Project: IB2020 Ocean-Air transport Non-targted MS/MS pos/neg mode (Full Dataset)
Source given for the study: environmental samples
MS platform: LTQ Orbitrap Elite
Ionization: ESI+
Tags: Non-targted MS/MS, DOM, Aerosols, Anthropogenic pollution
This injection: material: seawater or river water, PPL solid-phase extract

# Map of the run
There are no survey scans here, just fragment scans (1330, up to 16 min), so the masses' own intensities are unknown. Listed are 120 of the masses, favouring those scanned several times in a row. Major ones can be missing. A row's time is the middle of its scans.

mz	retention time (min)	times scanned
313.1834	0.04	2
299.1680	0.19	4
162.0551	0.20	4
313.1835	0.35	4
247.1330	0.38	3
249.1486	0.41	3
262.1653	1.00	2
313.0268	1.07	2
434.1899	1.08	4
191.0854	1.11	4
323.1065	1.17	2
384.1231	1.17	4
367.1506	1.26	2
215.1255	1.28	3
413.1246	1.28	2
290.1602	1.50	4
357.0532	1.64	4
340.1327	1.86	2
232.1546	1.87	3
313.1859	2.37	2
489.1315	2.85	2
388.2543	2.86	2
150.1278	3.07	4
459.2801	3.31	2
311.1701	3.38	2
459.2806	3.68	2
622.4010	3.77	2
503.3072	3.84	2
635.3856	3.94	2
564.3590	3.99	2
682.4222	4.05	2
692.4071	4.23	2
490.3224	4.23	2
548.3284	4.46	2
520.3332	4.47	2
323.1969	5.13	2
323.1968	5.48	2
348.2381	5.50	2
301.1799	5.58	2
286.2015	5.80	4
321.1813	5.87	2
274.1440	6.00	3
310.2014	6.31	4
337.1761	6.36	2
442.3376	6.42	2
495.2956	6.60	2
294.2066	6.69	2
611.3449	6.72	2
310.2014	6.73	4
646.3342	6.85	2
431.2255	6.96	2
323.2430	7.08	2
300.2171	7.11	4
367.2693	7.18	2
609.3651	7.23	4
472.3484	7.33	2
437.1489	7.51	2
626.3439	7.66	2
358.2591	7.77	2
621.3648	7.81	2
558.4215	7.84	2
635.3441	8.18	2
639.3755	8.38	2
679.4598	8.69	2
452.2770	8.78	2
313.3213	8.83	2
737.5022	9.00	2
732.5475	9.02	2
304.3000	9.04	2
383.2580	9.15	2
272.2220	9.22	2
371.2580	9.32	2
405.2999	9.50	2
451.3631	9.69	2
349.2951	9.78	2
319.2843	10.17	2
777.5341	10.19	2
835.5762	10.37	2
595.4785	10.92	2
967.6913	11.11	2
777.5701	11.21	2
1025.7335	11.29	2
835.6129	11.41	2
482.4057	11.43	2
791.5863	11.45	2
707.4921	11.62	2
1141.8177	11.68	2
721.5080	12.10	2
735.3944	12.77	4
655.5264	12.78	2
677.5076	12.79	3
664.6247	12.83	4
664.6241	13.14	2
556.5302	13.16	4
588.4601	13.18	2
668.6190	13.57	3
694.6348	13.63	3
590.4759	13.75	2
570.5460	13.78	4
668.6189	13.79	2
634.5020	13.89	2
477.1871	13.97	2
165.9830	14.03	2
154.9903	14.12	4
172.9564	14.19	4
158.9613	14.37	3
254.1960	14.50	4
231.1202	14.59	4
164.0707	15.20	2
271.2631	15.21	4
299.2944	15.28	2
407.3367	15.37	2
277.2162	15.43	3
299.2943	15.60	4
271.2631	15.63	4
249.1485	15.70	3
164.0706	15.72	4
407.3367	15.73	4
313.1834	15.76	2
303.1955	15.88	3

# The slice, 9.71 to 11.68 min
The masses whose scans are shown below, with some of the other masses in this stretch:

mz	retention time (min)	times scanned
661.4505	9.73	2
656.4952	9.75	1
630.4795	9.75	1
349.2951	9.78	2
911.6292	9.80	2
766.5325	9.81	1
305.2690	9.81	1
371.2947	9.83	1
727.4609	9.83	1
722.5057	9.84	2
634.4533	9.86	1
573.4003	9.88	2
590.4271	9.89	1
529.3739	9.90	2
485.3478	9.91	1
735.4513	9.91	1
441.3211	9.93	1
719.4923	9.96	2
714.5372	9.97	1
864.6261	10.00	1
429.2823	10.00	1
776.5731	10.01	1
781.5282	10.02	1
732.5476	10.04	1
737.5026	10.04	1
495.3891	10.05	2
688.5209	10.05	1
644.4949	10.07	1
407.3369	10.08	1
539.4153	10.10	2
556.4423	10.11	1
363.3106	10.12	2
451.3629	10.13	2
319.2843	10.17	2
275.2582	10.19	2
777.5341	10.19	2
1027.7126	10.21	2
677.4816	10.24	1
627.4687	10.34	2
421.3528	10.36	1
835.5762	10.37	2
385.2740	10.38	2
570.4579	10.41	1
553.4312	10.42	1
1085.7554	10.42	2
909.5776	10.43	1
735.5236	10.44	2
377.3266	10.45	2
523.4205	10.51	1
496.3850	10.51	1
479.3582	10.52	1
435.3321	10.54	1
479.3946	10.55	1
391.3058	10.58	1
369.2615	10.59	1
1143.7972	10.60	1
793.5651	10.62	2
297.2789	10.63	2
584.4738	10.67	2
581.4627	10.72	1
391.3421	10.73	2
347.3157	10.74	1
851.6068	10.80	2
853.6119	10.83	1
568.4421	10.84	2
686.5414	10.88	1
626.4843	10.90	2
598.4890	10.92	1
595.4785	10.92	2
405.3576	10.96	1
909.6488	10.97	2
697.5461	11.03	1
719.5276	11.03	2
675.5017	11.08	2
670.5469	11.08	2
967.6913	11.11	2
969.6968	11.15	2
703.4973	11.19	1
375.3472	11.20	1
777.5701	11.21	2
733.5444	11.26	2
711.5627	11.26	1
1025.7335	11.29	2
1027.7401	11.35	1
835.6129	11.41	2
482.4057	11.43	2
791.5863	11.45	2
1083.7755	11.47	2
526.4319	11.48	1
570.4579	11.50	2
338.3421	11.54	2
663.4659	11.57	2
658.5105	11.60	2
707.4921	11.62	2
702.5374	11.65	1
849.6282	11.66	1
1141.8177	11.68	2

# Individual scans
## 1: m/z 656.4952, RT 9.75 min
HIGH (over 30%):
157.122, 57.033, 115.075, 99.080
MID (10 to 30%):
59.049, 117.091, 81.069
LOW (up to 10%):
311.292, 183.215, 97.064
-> Ion C33H70NO11+, likely [M+NH4]+ of C33H66O11; structure open. Confidence 0.95.
Peaks:
  m/z 57.033 C3H5O+
  m/z 59.049 C3H7O+
  m/z 81.069 C6H9+
  m/z 97.064 C6H9O+
  m/z 99.080 C6H11O+
  m/z 115.075 C6H11O2+
  m/z 117.091 C6H13O2+
  m/z 157.122 C9H17O2+
  m/z 311.292 C20H39O2+
Chance of each structure for C33H66O11 [M+NH4]+:
  C=CCOCC(C)OCC(C)OCC(C)OCC(C)OCC(C)OCC(C)OCC(C)OCC(C)OCC(C)OCC(C)O (in silico): 0.10
  C=CCOC(C)COC(C)COC(C)COC(C)COC(C)COC(C)COC(C)COC(C)COC(C)COC(C)CO (in silico): 0.08
  CCC(C)(C)C(=O)OCC(C)OCC(C)OCC(C)OCC(C)OCC(C)OCC(C)OCC(C)OCC(C)OCC(C)O: 0.03
  C=CCOCCCOCCCOCCCOCCCOCCCOCCCOCCCOCCCOCCCOCC(C)O: 0.03
  not listed: 0.76

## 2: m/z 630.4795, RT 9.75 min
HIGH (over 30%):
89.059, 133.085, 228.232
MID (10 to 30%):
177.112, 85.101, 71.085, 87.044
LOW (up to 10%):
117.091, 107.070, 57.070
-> Ion formula C31H68NO11+; adduct and structure open. Confidence 1.00.
Peaks:
  m/z 57.070 C4H9+
  m/z 71.085 C5H11+
  m/z 85.101 C6H13+
  m/z 87.044 C4H7O2+
  m/z 89.059 C4H9O2+
  m/z 107.070 C4H11O3+
  m/z 117.091 C6H13O2+
  m/z 133.085 C6H13O3+
  m/z 177.112 C8H17O4+
  m/z 228.232 C14H30NO+

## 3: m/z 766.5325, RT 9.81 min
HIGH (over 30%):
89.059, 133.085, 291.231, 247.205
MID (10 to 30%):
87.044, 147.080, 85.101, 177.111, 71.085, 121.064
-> Tentatively CCCCCCCCCc1ccc(OCCOCCOCCOCCOCCOCCOCCOCCOCCOCCOCCOCCO)cc1 or a related isomer (C39H72O13, [M+NH4]+). Confidence 0.52.
Peaks:
  m/z 71.085 C5H11+
  m/z 85.101 C6H13+
  m/z 87.044 C4H7O2+
  m/z 89.059 C4H9O2+
  m/z 121.064 C8H9O+
  m/z 133.085 C6H13O3+
  m/z 147.080 C10H11O+
  m/z 177.111 C8H17O4+
  m/z 247.205 C17H27O+
  m/z 291.231 C19H31O2+
Chance of each structure for C39H72O13 [M+NH4]+:
  CCCCCCCCCc1ccc(OCCOCCOCCOCCOCCOCCOCCOCCOCCOCCOCCOCCO)cc1: 0.33
  CCCCCCC(C)(C)c1ccc(OCCOCCOCCOCCOCCOCCOCCOCCOCCOCCOCCOCCO)cc1: 0.04
  not listed: 0.63

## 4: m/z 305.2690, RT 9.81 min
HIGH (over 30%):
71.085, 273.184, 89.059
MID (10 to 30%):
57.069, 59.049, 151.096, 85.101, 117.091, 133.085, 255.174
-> Ion C17H37O4+, likely [M+H]+ of C17H36O4; structure open. Confidence 0.97.
Peaks:
  m/z 57.069 C4H9+
  m/z 59.049 C3H7O+
  m/z 71.085 C5H11+
  m/z 85.101 C6H13+
  m/z 117.091 C6H13O2+
  m/z 151.096 C6H15O4+

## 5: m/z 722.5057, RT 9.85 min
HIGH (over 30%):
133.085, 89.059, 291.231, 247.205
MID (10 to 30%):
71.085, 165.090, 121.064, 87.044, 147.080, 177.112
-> Tentatively CCCCCCCCCc1ccc(OCCOCCOCCOCCOCCOCCOCCOCCOCCOCCOCCO)cc1 or a related isomer (C37H68O12, [M+NH4]+). Confidence 0.52.
Peaks:
  m/z 71.085 C5H11+
  m/z 87.044 C4H7O2+
  m/z 89.059 C4H9O2+
  m/z 121.064 C8H9O+
  m/z 133.085 C6H13O3+
  m/z 147.080 C10H11O+
  m/z 165.090 C10H13O2+
  m/z 177.112 C8H17O4+
  m/z 247.205 C17H27O+
  m/z 291.231 C19H31O2+
Chance of each structure for C37H68O12 [M+NH4]+:
  CCCCCCCCCc1ccc(OCCOCCOCCOCCOCCOCCOCCOCCOCCOCCOCCO)cc1: 0.37
  CCCCCCC(C)(C)c1ccc(OCCOCCOCCOCCOCCOCCOCCOCCOCCOCCOCCO)cc1: 0.11
  CCC(C)CCC(CC)c1ccc(OCCOCCOCCOCCOCCOCCOCCOCCOCCOCCOCCO)cc1: 0.06
  not listed: 0.46

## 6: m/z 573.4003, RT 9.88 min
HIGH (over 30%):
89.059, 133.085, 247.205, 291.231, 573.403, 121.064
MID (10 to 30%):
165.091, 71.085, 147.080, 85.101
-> Formula candidates: C31H57O9+ 0.75. The first would be C31H56O9 as [M+H]+. Assuming C31H57O9+: fragments: 291.231 C19H31O2+, 247.205 C17H27O+, 165.091 C10H13O2+, 147.080 C10H11O+, 121.064 C8H9O+, 85.101 C6H13+, 71.085 C5H11+. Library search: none. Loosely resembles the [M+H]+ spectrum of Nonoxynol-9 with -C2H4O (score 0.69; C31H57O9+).

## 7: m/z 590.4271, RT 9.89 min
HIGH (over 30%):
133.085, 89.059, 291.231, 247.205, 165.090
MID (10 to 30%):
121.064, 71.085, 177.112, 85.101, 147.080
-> Tentatively CCCCCCCCCc1ccc(OCCOCCOCCOCCOCCOCCOCCOCCO)cc1 or a related isomer (C31H56O9, [M+NH4]+). Confidence 0.52. Class: Phenol ethers.
Peaks:
  m/z 71.085 C5H11+
  m/z 85.101 C6H13+
  m/z 121.064 C8H9O+
  m/z 147.080 C10H11O+
  m/z 165.090 C10H13O2+
  m/z 247.205 C17H27O+
  m/z 291.231 C19H31O2+
Chance of each structure for C31H56O9 [M+NH4]+:
  CCCCCCCCCc1ccc(OCCOCCOCCOCCOCCOCCOCCOCCO)cc1: 0.30
  CCCCCCC(C)(C)c1ccc(OCCOCCOCCOCCOCCOCCOCCOCCO)cc1: 0.20
  not listed: 0.50

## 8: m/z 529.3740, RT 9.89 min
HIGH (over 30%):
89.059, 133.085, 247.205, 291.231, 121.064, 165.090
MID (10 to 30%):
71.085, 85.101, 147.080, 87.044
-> Ion C29H53O8+, likely [M+H]+ of C29H52O8; structure open. Confidence 0.96.
Peaks:
  m/z 71.085 C5H11+
  m/z 85.101 C6H13+
  m/z 87.044 C4H7O2+
  m/z 121.064 C8H9O+
  m/z 147.080 C10H11O+
  m/z 165.090 C10H13O2+
  m/z 247.205 C17H27O+
  m/z 291.231 C19H31O2+
Chance of each structure for C29H52O8 [M+H]+:
  CCCCCCCCCc1ccc(OCCOCCOCCOCCOCCOCCOCCO)cc1: 0.22
  CCCCCCC(C)(C)c1ccc(OCCOCCOCCOCCOCCOCCOCCO)cc1: 0.15
  not listed: 0.63

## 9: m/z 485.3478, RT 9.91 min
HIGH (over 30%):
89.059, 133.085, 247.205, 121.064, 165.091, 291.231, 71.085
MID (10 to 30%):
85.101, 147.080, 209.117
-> Tentatively CCCCCCCCCc1ccc(OCCOCCOCCOCCOCCOCCO)cc1 or a related isomer (C27H48O7, [M+H]+). Confidence 0.53.
Peaks:
  m/z 71.085 C5H11+
  m/z 85.101 C6H13+
  m/z 121.064 C8H9O+
  m/z 147.080 C10H11O+
  m/z 165.091 C10H13O2+
  m/z 209.117 C12H17O3+
  m/z 247.205 C17H27O+
  m/z 291.231 C19H31O2+
Chance of each structure for C27H48O7 [M+H]+:
  CCCCCCCCCc1ccc(OCCOCCOCCOCCOCCOCCO)cc1: 0.32
  CCCCCCC(C)(C)c1ccc(OCCOCCOCCOCCOCCOCCO)cc1: 0.12
  CCC(C)CCC(CC)c1ccc(OCCOCCOCCOCCOCCOCCO)cc1: 0.04
  not listed: 0.52

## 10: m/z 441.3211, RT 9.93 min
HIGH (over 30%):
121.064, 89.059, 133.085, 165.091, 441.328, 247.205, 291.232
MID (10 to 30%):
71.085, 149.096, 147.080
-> Formula candidates: C25H45O6+ 0.89. The first would be C25H44O6 as [M+H]+. Assuming C25H45O6+: fragments: 291.232 C19H31O2+, 247.205 C17H27O+, 165.091 C10H13O2+, 149.096 C10H13O+, 147.080 C10H11O+, 121.064 C8H9O+, 71.085 C5H11+. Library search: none.

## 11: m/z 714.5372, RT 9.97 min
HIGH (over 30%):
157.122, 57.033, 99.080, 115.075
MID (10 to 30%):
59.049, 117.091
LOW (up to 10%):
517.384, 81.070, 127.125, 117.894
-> Ion formula probably C36H76NO12+. Confidence 0.57.
Peaks:
  m/z 57.033 C3H5O+
  m/z 59.049 C3H7O+
  m/z 81.070 C6H9+
  m/z 99.080 C6H11O+
  m/z 115.075 C6H11O2+
  m/z 117.091 C6H13O2+
  m/z 157.122 C9H17O2+
Chance of each structure for C36H72O12 [M+NH4]+:
  C=CCOCC(C)OCC(C)OCC(C)OCC(C)OCC(C)OCC(C)OCC(C)OCC(C)OCC(C)OCC(C)OCC(C)O (in silico): 0.14
  not listed: 0.86

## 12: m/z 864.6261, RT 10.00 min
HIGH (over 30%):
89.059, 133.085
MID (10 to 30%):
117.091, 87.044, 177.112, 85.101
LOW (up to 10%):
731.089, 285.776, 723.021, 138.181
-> Ion formula probably C42H90NO16+. Confidence 0.67.
Peaks:
  m/z 85.101 C6H13+
  m/z 87.044 C4H7O2+
  m/z 89.059 C4H9O2+
  m/z 117.091 C6H13O2+
  m/z 133.085 C6H13O3+
  m/z 177.112 C8H17O4+
Chance of each structure for C42H86O16 [M+NH4]+:
  CCCCCCCCCCCCOCCOCCOCCOCCOCCOCCOCCOCCOCCOCCOCCOCCOCCOCCOCCO: 0.52
  not listed: 0.48

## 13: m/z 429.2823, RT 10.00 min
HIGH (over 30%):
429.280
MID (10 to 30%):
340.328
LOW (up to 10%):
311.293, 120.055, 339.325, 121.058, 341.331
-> Ion formula C21H42NaO7+; adduct and structure open. This ion alone may not settle the call.

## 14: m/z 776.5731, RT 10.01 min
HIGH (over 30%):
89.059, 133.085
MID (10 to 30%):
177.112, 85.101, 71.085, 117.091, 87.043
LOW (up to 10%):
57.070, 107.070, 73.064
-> Ion formula probably C38H82NO14+. Confidence 0.50.
Peaks:
  m/z 57.070 C4H9+
  m/z 71.085 C5H11+
  m/z 73.064 C4H9O+
  m/z 85.101 C6H13+
  m/z 87.043 C4H7O2+
  m/z 89.059 C4H9O2+
  m/z 107.070 C4H11O3+
  m/z 117.091 C6H13O2+
  m/z 133.085 C6H13O3+
  m/z 177.112 C8H17O4+
Chance of each structure for C38H78O14 [M+NH4]+:
  CCCCCCCCCCCCOCCOCCOCCOCCOCCOCCOCCOCCOCCOCCOCCOCCOCCO: 0.42
  not listed: 0.58

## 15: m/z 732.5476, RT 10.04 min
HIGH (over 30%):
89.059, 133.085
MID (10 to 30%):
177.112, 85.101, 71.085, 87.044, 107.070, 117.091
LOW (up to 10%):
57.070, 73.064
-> Tentatively CCCCCCCCCCCCOCCOCCOCCOCCOCCOCCOCCOCCOCCOCCOCCOCCO or a related isomer (C36H74O13, [M+NH4]+). Confidence 0.52.
Peaks:
  m/z 57.070 C4H9+
  m/z 71.085 C5H11+
  m/z 73.064 C4H9O+
  m/z 85.101 C6H13+
  m/z 87.044 C4H7O2+
  m/z 89.059 C4H9O2+
  m/z 107.070 C4H11O3+
  m/z 117.091 C6H13O2+
  m/z 133.085 C6H13O3+
  m/z 177.112 C8H17O4+
Chance of each structure for C36H74O13 [M+NH4]+:
  CCCCCCCCCCCCOCCOCCOCCOCCOCCOCCOCCOCCOCCOCCOCCOCCO: 0.32
  not listed: 0.68

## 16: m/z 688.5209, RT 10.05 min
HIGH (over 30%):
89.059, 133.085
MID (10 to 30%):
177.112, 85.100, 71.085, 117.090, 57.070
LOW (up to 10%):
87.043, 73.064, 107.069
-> Tentatively CCCCCCCCCCCCOCCOCCOCCOCCOCCOCCOCCOCCOCCOCCOCCO or a related isomer (C34H70O12, [M+NH4]+). Confidence 0.56. Class: Organooxygen compounds.
Peaks:
  m/z 57.070 C4H9+
  m/z 71.085 C5H11+
  m/z 73.064 C4H9O+
  m/z 85.100 C6H13+
  m/z 87.043 C4H7O2+
  m/z 89.059 C4H9O2+
  m/z 107.069 C4H11O3+
  m/z 117.090 C6H13O2+
  m/z 133.085 C6H13O3+
  m/z 177.112 C8H17O4+

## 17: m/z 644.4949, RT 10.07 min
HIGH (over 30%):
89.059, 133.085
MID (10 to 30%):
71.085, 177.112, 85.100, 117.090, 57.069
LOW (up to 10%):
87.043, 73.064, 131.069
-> Tentatively CCCCCCCCCCCCOCCOCCOCCOCCOCCOCCOCCOCCOCCOCCO or a related isomer (C32H66O11, [M+NH4]+). Confidence 0.51.
Peaks:
  m/z 57.069 C4H9+
  m/z 71.085 C5H11+
  m/z 73.064 C4H9O+
  m/z 85.100 C6H13+
  m/z 87.043 C4H7O2+
  m/z 89.059 C4H9O2+
  m/z 117.090 C6H13O2+
  m/z 133.085 C6H13O3+
  m/z 177.112 C8H17O4+

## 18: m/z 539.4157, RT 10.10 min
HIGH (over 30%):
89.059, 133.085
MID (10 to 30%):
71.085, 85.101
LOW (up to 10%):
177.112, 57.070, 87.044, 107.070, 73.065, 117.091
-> Tentatively Octaethylene glycol monododecyl ether, CCCCCCCCCCCCOCCOCCOCCOCCOCCOCCOCCOCCO or a related isomer (C28H58O9, [M+H]+). Confidence 0.70.
Peaks:
  m/z 57.070 C4H9+
  m/z 71.085 C5H11+
  m/z 73.065 C4H9O+
  m/z 85.101 C6H13+
  m/z 87.044 C4H7O2+
  m/z 89.059 C4H9O2+
  m/z 107.070 C4H11O3+
  m/z 117.091 C6H13O2+
  m/z 133.085 C6H13O3+
  m/z 177.112 C8H17O4+

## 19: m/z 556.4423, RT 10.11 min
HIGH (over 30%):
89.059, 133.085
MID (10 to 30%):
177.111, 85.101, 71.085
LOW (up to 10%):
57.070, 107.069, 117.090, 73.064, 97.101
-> Comes out with scan 18, and the two masses fit one molecule, C28H58O9, as [M+H]+ there and [M+NH4]+ here. Tentatively Octaethylene glycol monododecyl ether, CCCCCCCCCCCCOCCOCCOCCOCCOCCOCCOCCOCCO or a related isomer (C28H58O9, [M+NH4]+). Confidence 0.56.
Peaks:
  m/z 57.070 C4H9+
  m/z 71.085 C5H11+
  m/z 73.064 C4H9O+
  m/z 85.101 C6H13+
  m/z 89.059 C4H9O2+
  m/z 97.101 C7H13+
  m/z 107.069 C4H11O3+
  m/z 117.090 C6H13O2+
  m/z 133.085 C6H13O3+
  m/z 177.111 C8H17O4+

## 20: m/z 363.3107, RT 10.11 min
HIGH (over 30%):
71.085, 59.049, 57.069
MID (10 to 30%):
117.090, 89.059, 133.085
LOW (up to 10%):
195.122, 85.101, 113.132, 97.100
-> Ion C20H43O5+, likely [M+H]+ of C20H42O5; structure open. Confidence 0.99. Class: Organooxygen compounds.
Peaks:
  m/z 57.069 C4H9+
  m/z 59.049 C3H7O+
  m/z 71.085 C5H11+
  m/z 85.101 C6H13+
  m/z 97.100 C7H13+
  m/z 113.132 C8H17+
  m/z 117.090 C6H13O2+
  m/z 195.122 C8H19O5+
Chance of each structure for C20H42O5 [M+H]+:
  CCCCC(CC)COCC(C)OCC(C)OCC(C)OCC(C)O: 0.17
  CCCCCCCCOCC(C)OCC(C)OCC(C)OCC(C)O: 0.14
  3,6,9,12-Tetraoxatetracosan-1-ol, CCCCCCCCCCCCOCCOCCOCCOCCO: 0.07
  2-[2-[2-(2-octoxypropoxy)propoxy]propoxy]propan-1-ol, CCCCCCCCOC(C)COC(C)COC(C)COC(C)CO: 0.04
  CCCCC(CC)COC(C)COC(C)COC(C)COC(C)CO: 0.03
  not listed: 0.55

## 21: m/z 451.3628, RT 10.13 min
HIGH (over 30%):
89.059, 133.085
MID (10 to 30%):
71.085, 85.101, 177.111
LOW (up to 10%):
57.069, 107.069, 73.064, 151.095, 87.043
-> Ion formula C24H51O7+; adduct and structure open. Confidence 1.00.
Peaks:
  m/z 57.069 C4H9+
  m/z 71.085 C5H11+
  m/z 73.064 C4H9O+
  m/z 85.101 C6H13+
  m/z 107.069 C4H11O3+

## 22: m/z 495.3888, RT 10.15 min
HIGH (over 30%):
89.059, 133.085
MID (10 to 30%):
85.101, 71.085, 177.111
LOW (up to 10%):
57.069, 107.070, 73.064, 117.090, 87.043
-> Tentatively Dodecylheptaglycol, CCCCCCCCCCCCOCCOCCOCCOCCOCCOCCOCCO or a related isomer (C26H54O8, [M+H]+). Confidence 0.50. Class: Organooxygen compounds.
Peaks:
  m/z 57.069 C4H9+
  m/z 71.085 C5H11+
  m/z 73.064 C4H9O+
  m/z 85.101 C6H13+
  m/z 87.043 C4H7O2+
  m/z 89.059 C4H9O2+
  m/z 107.070 C4H11O3+
  m/z 117.090 C6H13O2+
  m/z 133.085 C6H13O3+
  m/z 177.111 C8H17O4+

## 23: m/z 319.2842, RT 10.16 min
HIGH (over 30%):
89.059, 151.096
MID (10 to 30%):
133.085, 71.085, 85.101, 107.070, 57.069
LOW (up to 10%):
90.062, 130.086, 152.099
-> [M+H]+, C18H38O4, CCCCCCCCCCCCOCCOCCOCCO, Triethylene Glycol Monododecyl Ether [level 2] The spectrum does not place double bonds or branches.
Peaks:
  m/z 57.069 C4H9+
  m/z 71.085 C5H11+
  m/z 85.101 C6H13+
  m/z 107.070 C4H11O3+
  m/z 151.096 C6H15O4+

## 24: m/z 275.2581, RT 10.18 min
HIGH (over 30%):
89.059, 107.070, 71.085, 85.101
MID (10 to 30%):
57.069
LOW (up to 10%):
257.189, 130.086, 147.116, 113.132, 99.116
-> [M+H]+ of C16H34O3; probably 2-(2-dodecoxyethoxy)ethanol, CCCCCCCCCCCCOCCOCCO or a near isomer. Confidence 0.76.
Peaks:
  m/z 57.069 C4H9+
  m/z 71.085 C5H11+
  m/z 85.101 C6H13+
  m/z 107.070 C4H11O3+

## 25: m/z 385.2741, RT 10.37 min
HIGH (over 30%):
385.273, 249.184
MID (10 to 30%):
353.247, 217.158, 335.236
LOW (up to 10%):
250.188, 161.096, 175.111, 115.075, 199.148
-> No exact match. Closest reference: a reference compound, CC(CCC(=O)O)C1CCC2C3=CC=C4CC(=O)CCC4(C)C3CCC21C ([M+H]+ 371.2581), shifted by +14.0157 (+CH2). Ion C25H37O3+, neutral C25H36O3. Likely change: one more CH2 (methylated form or homolog). The scaffold is a hypothesis.
Peaks:
  m/z 161.096 C11H13O+
  m/z 175.111 C12H15O+
  m/z 199.148 C15H19+
  m/z 217.158 C15H21O+
  m/z 249.184 C16H25O2+
  m/z 335.236 C24H31O+
  m/z 353.247 C24H33O2+ (loss of CH4O)
  m/z 385.273 precursor

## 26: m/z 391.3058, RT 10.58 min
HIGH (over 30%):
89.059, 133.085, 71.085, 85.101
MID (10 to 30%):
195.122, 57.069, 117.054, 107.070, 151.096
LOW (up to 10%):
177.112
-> Ion formula probably C21H43O6+. Confidence 0.66.
Peaks:
  m/z 57.069 C4H9+
  m/z 71.085 C5H11+
  m/z 85.101 C6H13+
  m/z 107.070 C4H11O3+
  m/z 117.054 C5H9O3+
  m/z 151.096 C6H15O4+
  m/z 195.122 C8H19O5+

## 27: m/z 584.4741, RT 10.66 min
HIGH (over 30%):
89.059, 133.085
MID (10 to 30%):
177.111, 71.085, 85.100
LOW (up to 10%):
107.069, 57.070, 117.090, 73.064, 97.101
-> Ion C30H66NO9+, likely [M+NH4]+ of C30H62O9; structure open. Confidence 0.98. Class: Organooxygen compounds.
Peaks:
  m/z 57.070 C4H9+
  m/z 71.085 C5H11+
  m/z 73.064 C4H9O+
  m/z 85.100 C6H13+
  m/z 89.059 C4H9O2+
  m/z 97.101 C7H13+
  m/z 107.069 C4H11O3+
  m/z 117.090 C6H13O2+
  m/z 133.085 C6H13O3+
  m/z 177.111 C8H17O4+
Chance of each structure for C30H62O9 [M+NH4]+:
  CCCCCCCCCCCCCCOCCOCCOCCOCCOCCOCCOCCOCCO: 0.54
  not listed: 0.46

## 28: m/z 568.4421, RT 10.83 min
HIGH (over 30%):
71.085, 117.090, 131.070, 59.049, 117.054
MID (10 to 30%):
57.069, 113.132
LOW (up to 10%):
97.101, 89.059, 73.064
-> Ion C29H62NO9+, likely [M+NH4]+ of C29H58O9; structure open. Confidence 0.98.
Peaks:
  m/z 57.069 C4H9+
  m/z 59.049 C3H7O+
  m/z 71.085 C5H11+
  m/z 73.064 C4H9O+
  m/z 89.059 C4H9O2+
  m/z 97.101 C7H13+
  m/z 113.132 C8H17+
  m/z 117.054 C5H9O3+
  m/z 117.090 C6H13O2+
  m/z 131.070 C6H11O3+

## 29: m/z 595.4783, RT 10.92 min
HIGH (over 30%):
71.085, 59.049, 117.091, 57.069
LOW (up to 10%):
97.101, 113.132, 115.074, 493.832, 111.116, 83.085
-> Ion C32H67O9+, likely [M+H]+ of C32H66O9; structure open. Confidence 0.82.
Peaks:
  m/z 57.069 C4H9+
  m/z 59.049 C3H7O+
  m/z 71.085 C5H11+
  m/z 83.085 C6H11+
  m/z 97.101 C7H13+
  m/z 111.116 C8H15+
  m/z 113.132 C8H17+
  m/z 115.074 C6H11O2+
  m/z 117.091 C6H13O2+
Chance of each structure for C32H66O9 [M+H]+:
  CCCCCCCCOCC(C)OCC(C)OCC(C)OCC(C)OCC(C)OCC(C)OCC(C)OCC(C)O (in silico): 0.10
  not listed: 0.90

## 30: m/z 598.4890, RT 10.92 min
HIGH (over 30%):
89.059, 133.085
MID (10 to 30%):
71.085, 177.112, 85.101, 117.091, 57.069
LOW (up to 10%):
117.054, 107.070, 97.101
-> Tentatively CCCCCCCCCCCCCCCOCCOCCOCCOCCOCCOCCOCCOCCO or a related isomer (C31H64O9, [M+NH4]+). Confidence 0.62.
Peaks:
  m/z 57.069 C4H9+
  m/z 71.085 C5H11+
  m/z 85.101 C6H13+
  m/z 97.101 C7H13+
  m/z 107.070 C4H11O3+
  m/z 117.054 C5H9O3+
  m/z 117.091 C6H13O2+

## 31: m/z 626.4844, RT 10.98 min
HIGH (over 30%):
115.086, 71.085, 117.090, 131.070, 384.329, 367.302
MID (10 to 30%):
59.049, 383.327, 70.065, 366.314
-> Ion formula C32H68NO10+; adduct and structure open.

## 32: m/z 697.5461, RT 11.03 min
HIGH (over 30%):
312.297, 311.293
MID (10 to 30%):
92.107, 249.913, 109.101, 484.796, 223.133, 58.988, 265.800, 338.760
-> Ion formula probably C37H77O11+. This ion alone may not settle the call.

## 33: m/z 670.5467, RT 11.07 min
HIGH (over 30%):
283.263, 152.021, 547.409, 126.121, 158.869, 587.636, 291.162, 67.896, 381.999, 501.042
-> Ion formula C35H76NO10+; adduct and structure open. A better scan would help confirm this.

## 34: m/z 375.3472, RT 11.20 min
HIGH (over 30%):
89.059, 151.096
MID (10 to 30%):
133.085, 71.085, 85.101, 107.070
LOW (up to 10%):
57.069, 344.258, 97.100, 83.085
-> Tentatively 2-[2-(2-hexadecoxyethoxy)ethoxy]ethanol, CCCCCCCCCCCCCCCCOCCOCCOCCO or a related isomer (C22H46O4, [M+H]+). Confidence 0.56. Class: Organooxygen compounds.
Peaks:
  m/z 57.069 C4H9+
  m/z 71.085 C5H11+
  m/z 85.101 C6H13+
  m/z 107.070 C4H11O3+
  m/z 151.096 C6H15O4+

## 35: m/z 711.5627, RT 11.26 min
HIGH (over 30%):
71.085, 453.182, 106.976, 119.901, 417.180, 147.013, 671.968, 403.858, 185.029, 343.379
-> Ion formula probably C38H79O11+. This ion alone may not settle the call.

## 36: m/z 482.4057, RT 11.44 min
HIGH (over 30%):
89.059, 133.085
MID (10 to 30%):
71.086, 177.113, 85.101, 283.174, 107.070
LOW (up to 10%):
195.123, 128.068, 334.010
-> Ion C25H56NO7+, likely [M+NH4]+ of C25H52O7; structure open. Confidence 0.95.
Peaks:
  m/z 71.086 C5H11+
  m/z 85.101 C6H13+
  m/z 107.070 C4H11O3+
  m/z 195.123 C8H19O5+
  m/z 283.174 C12H27O7+

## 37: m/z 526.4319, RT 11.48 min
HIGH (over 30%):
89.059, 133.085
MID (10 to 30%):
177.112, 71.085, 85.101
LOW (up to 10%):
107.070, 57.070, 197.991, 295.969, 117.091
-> Tentatively CCCCCCCCCCCCCOCCOCCOCCOCCOCCOCCOCCO or a related isomer (C27H56O8, [M+NH4]+). Confidence 0.67.
Peaks:
  m/z 57.070 C4H9+
  m/z 71.085 C5H11+
  m/z 85.101 C6H13+
  m/z 107.070 C4H11O3+
  m/z 117.091 C6H13O2+

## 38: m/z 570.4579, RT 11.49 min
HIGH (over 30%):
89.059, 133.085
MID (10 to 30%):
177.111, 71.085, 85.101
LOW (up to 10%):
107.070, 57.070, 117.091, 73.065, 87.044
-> Tentatively CCCCCCCCCCCCCOCCOCCOCCOCCOCCOCCOCCOCCO or a related isomer (C29H60O9, [M+NH4]+). Confidence 0.52.
Peaks:
  m/z 57.070 C4H9+
  m/z 71.085 C5H11+
  m/z 73.065 C4H9O+
  m/z 85.101 C6H13+
  m/z 87.044 C4H7O2+
  m/z 89.059 C4H9O2+
  m/z 107.070 C4H11O3+
  m/z 117.091 C6H13O2+
  m/z 133.085 C6H13O3+
  m/z 177.111 C8H17O4+
Chance of each structure for C29H60O9 [M+NH4]+:
  CCCCCCCCCCCCCOCCOCCOCCOCCOCCOCCOCCOCCO: 0.31
  CC(C)CCCCCCCCCCOCCOCCOCCOCCOCCOCCOCCOCCO: 0.10
  not listed: 0.59

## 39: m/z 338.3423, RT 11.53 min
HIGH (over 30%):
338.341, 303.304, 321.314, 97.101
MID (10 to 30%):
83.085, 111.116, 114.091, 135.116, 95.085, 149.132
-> [M+H]+ of FA 22:1 amide, C22H43NO; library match, given at the level the spectrum supports.
Peaks:
  m/z 83.085 C6H11+
  m/z 95.085 C7H11+
  m/z 97.101 C7H13+
  m/z 111.116 C8H15+
  m/z 114.091 C6H12NO+
  m/z 135.116 C10H15+
  m/z 149.132 C11H17+
  m/z 303.304 C22H39+ (loss of H2O + NH3)
  m/z 321.314 C22H41O+ (loss of NH3)
  m/z 338.341 precursor

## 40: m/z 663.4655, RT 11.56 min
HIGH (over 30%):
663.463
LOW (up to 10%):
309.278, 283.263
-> Ion C33H68NaO11+, likely [M+Na]+ of C33H68O11; structure open. Confidence 0.73. Class: Organooxygen compounds. This ion alone may not settle the call.
Peaks:
  m/z 283.263 C18H35O2+
  m/z 309.278 C20H37O2+
  m/z 663.463 precursor

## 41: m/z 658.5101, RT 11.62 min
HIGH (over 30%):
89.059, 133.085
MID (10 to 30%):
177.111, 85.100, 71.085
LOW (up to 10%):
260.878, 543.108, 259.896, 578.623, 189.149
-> Elutes with scan 40, and the two masses fit one molecule, C33H68O11, as [M+Na]+ there and [M+NH4]+ here. Tentatively C13-Alcohol-10-ethoxylate, CCCCCCCCCCCCCOCCOCCOCCOCCOCCOCCOCCOCCOCCOCCO or a related isomer (C33H68O11, [M+NH4]+). Confidence 0.51.
Peaks:
  m/z 71.085 C5H11+
  m/z 85.100 C6H13+
  m/z 89.059 C4H9O2+
  m/z 133.085 C6H13O3+
  m/z 177.111 C8H17O4+
Chance of each structure for C33H68O11 [M+NH4]+:
  C13-Alcohol-10-ethoxylate, CCCCCCCCCCCCCOCCOCCOCCOCCOCCOCCOCCOCCOCCOCCO: 0.24
  not listed: 0.76

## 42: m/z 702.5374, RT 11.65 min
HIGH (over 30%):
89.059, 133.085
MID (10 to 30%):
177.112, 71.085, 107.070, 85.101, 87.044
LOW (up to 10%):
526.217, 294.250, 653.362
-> Ion C35H76NO12+, likely [M+NH4]+ of C35H72O12; structure open. Confidence 0.77.
Peaks:
  m/z 71.085 C5H11+
  m/z 85.101 C6H13+
  m/z 87.044 C4H7O2+
  m/z 89.059 C4H9O2+
  m/z 107.070 C4H11O3+
  m/z 133.085 C6H13O3+
  m/z 177.112 C8H17O4+
Chance of each structure for C35H72O12 [M+NH4]+:
  CCCCCCCCCCCCCOCCOCCOCCOCCOCCOCCOCCOCCOCCOCCOCCO: 0.49
  CC(C)CCCCCCCCCCOCCOCCOCCOCCOCCOCCOCCOCCOCCOCCOCCO: 0.03
  not listed: 0.48

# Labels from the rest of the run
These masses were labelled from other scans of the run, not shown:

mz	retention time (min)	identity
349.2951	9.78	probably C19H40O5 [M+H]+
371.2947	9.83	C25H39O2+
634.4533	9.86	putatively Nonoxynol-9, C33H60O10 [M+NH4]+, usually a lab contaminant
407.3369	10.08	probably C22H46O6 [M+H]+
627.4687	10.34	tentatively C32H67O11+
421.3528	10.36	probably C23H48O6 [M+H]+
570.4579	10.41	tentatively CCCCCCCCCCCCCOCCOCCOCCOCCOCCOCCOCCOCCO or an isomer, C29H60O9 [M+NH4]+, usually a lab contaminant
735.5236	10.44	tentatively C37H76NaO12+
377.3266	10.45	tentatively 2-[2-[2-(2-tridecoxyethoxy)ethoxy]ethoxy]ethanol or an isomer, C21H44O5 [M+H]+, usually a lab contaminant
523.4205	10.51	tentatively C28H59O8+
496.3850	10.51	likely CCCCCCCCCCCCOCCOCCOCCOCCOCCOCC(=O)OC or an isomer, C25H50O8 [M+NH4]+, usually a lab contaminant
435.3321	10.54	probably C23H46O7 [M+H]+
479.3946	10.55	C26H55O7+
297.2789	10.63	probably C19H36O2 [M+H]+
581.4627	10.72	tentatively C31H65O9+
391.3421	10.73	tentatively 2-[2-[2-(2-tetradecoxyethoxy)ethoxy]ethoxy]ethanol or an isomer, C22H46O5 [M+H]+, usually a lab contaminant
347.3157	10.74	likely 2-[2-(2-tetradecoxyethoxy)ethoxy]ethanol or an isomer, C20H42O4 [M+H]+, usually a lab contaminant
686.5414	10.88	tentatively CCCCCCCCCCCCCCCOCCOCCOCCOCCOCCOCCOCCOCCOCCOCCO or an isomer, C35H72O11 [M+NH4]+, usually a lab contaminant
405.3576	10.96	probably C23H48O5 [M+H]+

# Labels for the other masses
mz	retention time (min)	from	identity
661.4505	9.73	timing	probably [M+Na]+ of the molecule that gives 656.4952 (C33H66O11)
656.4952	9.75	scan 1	probably C33H66O11 [M+NH4]+
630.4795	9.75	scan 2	C31H68NO11+
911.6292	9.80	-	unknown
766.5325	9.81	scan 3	tentatively CCCCCCCCCc1ccc(OCCOCCOCCOCCOCCOCCOCCOCCOCCOCCOCCOCCO)cc1 or an isomer, C39H72O13 [M+NH4]+, usually a lab contaminant
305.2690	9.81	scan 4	probably C17H36O4 [M+H]+
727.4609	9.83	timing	probably [M+Na]+ of the molecule that gives 722.5057 (C37H68O12), usually a lab contaminant
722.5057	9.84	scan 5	tentatively CCCCCCCCCc1ccc(OCCOCCOCCOCCOCCOCCOCCOCCOCCOCCOCCO)cc1 or an isomer, C37H68O12 [M+NH4]+, usually a lab contaminant
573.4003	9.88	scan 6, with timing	probably [M+H]+ of the molecule that gives 590.4271 (tentatively CCCCCCCCCc1ccc(OCCOCCOCCOCCOCCOCCOCCOCCO)cc1 or an isomer), usually a lab contaminant
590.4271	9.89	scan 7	tentatively CCCCCCCCCc1ccc(OCCOCCOCCOCCOCCOCCOCCOCCO)cc1 or an isomer, C31H56O9 [M+NH4]+, usually a lab contaminant
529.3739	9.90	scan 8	probably C29H52O8 [M+H]+
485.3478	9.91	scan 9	tentatively CCCCCCCCCc1ccc(OCCOCCOCCOCCOCCOCCO)cc1 or an isomer, C27H48O7 [M+H]+, usually a lab contaminant
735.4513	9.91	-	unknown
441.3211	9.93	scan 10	unknown
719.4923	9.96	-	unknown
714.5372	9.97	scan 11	tentatively C36H76NO12+
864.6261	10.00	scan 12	tentatively C42H90NO16+
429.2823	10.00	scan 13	probably C21H42NaO7+
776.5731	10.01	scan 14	tentatively C38H82NO14+
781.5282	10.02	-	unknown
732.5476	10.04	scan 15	tentatively CCCCCCCCCCCCOCCOCCOCCOCCOCCOCCOCCOCCOCCOCCOCCOCCO or an isomer, C36H74O13 [M+NH4]+, usually a lab contaminant
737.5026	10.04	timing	probably [M+Na]+ of the molecule that gives 732.5476 (C36H74O13), usually a lab contaminant
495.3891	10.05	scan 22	tentatively Dodecylheptaglycol or an isomer, C26H54O8 [M+H]+, usually a lab contaminant
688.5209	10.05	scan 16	tentatively CCCCCCCCCCCCOCCOCCOCCOCCOCCOCCOCCOCCOCCOCCOCCO or an isomer, C34H70O12 [M+NH4]+, usually a lab contaminant
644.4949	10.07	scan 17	tentatively CCCCCCCCCCCCOCCOCCOCCOCCOCCOCCOCCOCCOCCOCCO or an isomer, C32H66O11 [M+NH4]+, usually a lab contaminant
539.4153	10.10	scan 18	tentatively Octaethylene glycol monododecyl ether or an isomer, C28H58O9 [M+H]+, usually a lab contaminant
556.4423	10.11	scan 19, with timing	probably [M+NH4]+ of the molecule that gives 539.4153 (tentatively Octaethylene glycol monododecyl ether or an isomer), usually a lab contaminant
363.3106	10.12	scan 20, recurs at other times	probably C20H42O5 [M+H]+ (perhaps background, or a peak's tail)
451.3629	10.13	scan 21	C24H51O7+
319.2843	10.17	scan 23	putatively Triethylene Glycol Monododecyl Ether or an isomer, C18H38O4 [M+H]+, usually a lab contaminant
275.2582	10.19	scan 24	likely 2-(2-dodecoxyethoxy)ethanol or an isomer, C16H34O3 [M+H]+, usually a lab contaminant
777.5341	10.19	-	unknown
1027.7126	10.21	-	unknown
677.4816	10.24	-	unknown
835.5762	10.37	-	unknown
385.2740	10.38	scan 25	probably C25H36O3 [M+H]+
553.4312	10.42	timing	probably [M+H]+ of the molecule that gives 570.4579 (tentatively CCCCCCCCCCCCCOCCOCCOCCOCCOCCOCCOCCOCCO or an isomer), usually a lab contaminant
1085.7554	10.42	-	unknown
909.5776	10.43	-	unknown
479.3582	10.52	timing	probably [M+H]+ of the molecule that gives 496.3850 (likely CCCCCCCCCCCCOCCOCCOCCOCCOCCOCC(=O)OC or an isomer), usually a lab contaminant
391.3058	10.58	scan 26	tentatively C21H43O6+
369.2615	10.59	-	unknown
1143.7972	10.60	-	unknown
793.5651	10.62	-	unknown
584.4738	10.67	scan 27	probably C30H62O9 [M+NH4]+
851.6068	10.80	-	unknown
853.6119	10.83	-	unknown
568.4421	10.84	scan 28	probably C29H58O9 [M+NH4]+
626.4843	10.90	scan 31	probably C32H68NO10+
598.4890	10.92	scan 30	tentatively CCCCCCCCCCCCCCCOCCOCCOCCOCCOCCOCCOCCOCCO or an isomer, C31H64O9 [M+NH4]+, usually a lab contaminant
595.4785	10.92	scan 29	probably C32H66O9 [M+H]+
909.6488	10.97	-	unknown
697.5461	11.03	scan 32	tentatively C37H77O11+
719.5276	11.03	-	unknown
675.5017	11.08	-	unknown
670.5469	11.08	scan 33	probably C35H76NO10+
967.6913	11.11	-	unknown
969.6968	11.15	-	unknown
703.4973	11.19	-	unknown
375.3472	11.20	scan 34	tentatively 2-[2-(2-hexadecoxyethoxy)ethoxy]ethanol or an isomer, C22H46O4 [M+H]+, usually a lab contaminant
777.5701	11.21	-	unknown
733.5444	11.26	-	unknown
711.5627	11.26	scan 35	tentatively C38H79O11+
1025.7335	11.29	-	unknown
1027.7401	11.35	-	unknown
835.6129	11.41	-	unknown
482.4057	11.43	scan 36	probably C25H52O7 [M+NH4]+
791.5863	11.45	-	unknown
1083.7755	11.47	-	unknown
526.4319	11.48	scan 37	tentatively CCCCCCCCCCCCCOCCOCCOCCOCCOCCOCCOCCO or an isomer, C27H56O8 [M+NH4]+, usually a lab contaminant
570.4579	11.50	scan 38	tentatively CCCCCCCCCCCCCOCCOCCOCCOCCOCCOCCOCCOCCO or an isomer, C29H60O9 [M+NH4]+, usually a lab contaminant
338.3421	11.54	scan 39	putatively FA 22:1 amide, C22H43NO [M+H]+, usually a lab contaminant
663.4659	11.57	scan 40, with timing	probably [M+Na]+ of the molecule that gives 658.5105 (tentatively C13-Alcohol-10-ethoxylate or an isomer), usually a lab contaminant
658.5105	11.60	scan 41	tentatively C13-Alcohol-10-ethoxylate or an isomer, C33H68O11 [M+NH4]+, usually a lab contaminant
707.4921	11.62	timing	probably [M+Na]+ of the molecule that gives 702.5374 (C35H72O12)
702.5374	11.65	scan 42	probably C35H72O12 [M+NH4]+
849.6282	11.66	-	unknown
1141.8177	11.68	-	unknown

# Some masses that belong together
- At 9.75 min, 2 masses probably come from one molecule, C33H66O11: 656.4952 [M+NH4]+ and 661.4505 [M+Na]+.
- At 9.84 min, 2 masses probably come from one molecule, tentatively CCCCCCCCCc1ccc(OCCOCCOCCOCCOCCOCCOCCOCCOCCOCCOCCO)cc1 or an isomer (C37H68O12), usually a lab contaminant: 722.5057 [M+NH4]+ and 727.4609 [M+Na]+.
- At 9.89 min, 2 masses probably come from one molecule, tentatively CCCCCCCCCc1ccc(OCCOCCOCCOCCOCCOCCOCCOCCO)cc1 or an isomer (C31H56O9), usually a lab contaminant: 590.4271 [M+NH4]+ and 573.4003 [M+H]+.
- At 10.04 min, 2 masses probably come from one molecule, tentatively CCCCCCCCCCCCOCCOCCOCCOCCOCCOCCOCCOCCOCCOCCOCCOCCO or an isomer (C36H74O13), usually a lab contaminant: 732.5476 [M+NH4]+ and 737.5026 [M+Na]+.
- At 10.10 min, 2 masses probably come from one molecule, tentatively Octaethylene glycol monododecyl ether or an isomer (C28H58O9), usually a lab contaminant: 539.4153 [M+H]+ and 556.4423 [M+NH4]+.
- At 10.41 min, 2 masses probably come from one molecule, tentatively CCCCCCCCCCCCCOCCOCCOCCOCCOCCOCCOCCOCCO or an isomer (C29H60O9), usually a lab contaminant: 570.4579 [M+NH4]+ and 553.4312 [M+H]+.
- At 10.51 min, 2 masses probably come from one molecule, likely CCCCCCCCCCCCOCCOCCOCCOCCOCCOCC(=O)OC or an isomer (C25H50O8), usually a lab contaminant: 496.3850 [M+NH4]+ and 479.3582 [M+H]+.
- At 11.60 min, 2 masses probably come from one molecule, tentatively C13-Alcohol-10-ethoxylate or an isomer (C33H68O11), usually a lab contaminant: 658.5105 [M+NH4]+ and 663.4659 [M+Na]+.
- At 11.65 min, 2 masses probably come from one molecule, C35H72O12: 702.5374 [M+NH4]+ and 707.4921 [M+Na]+.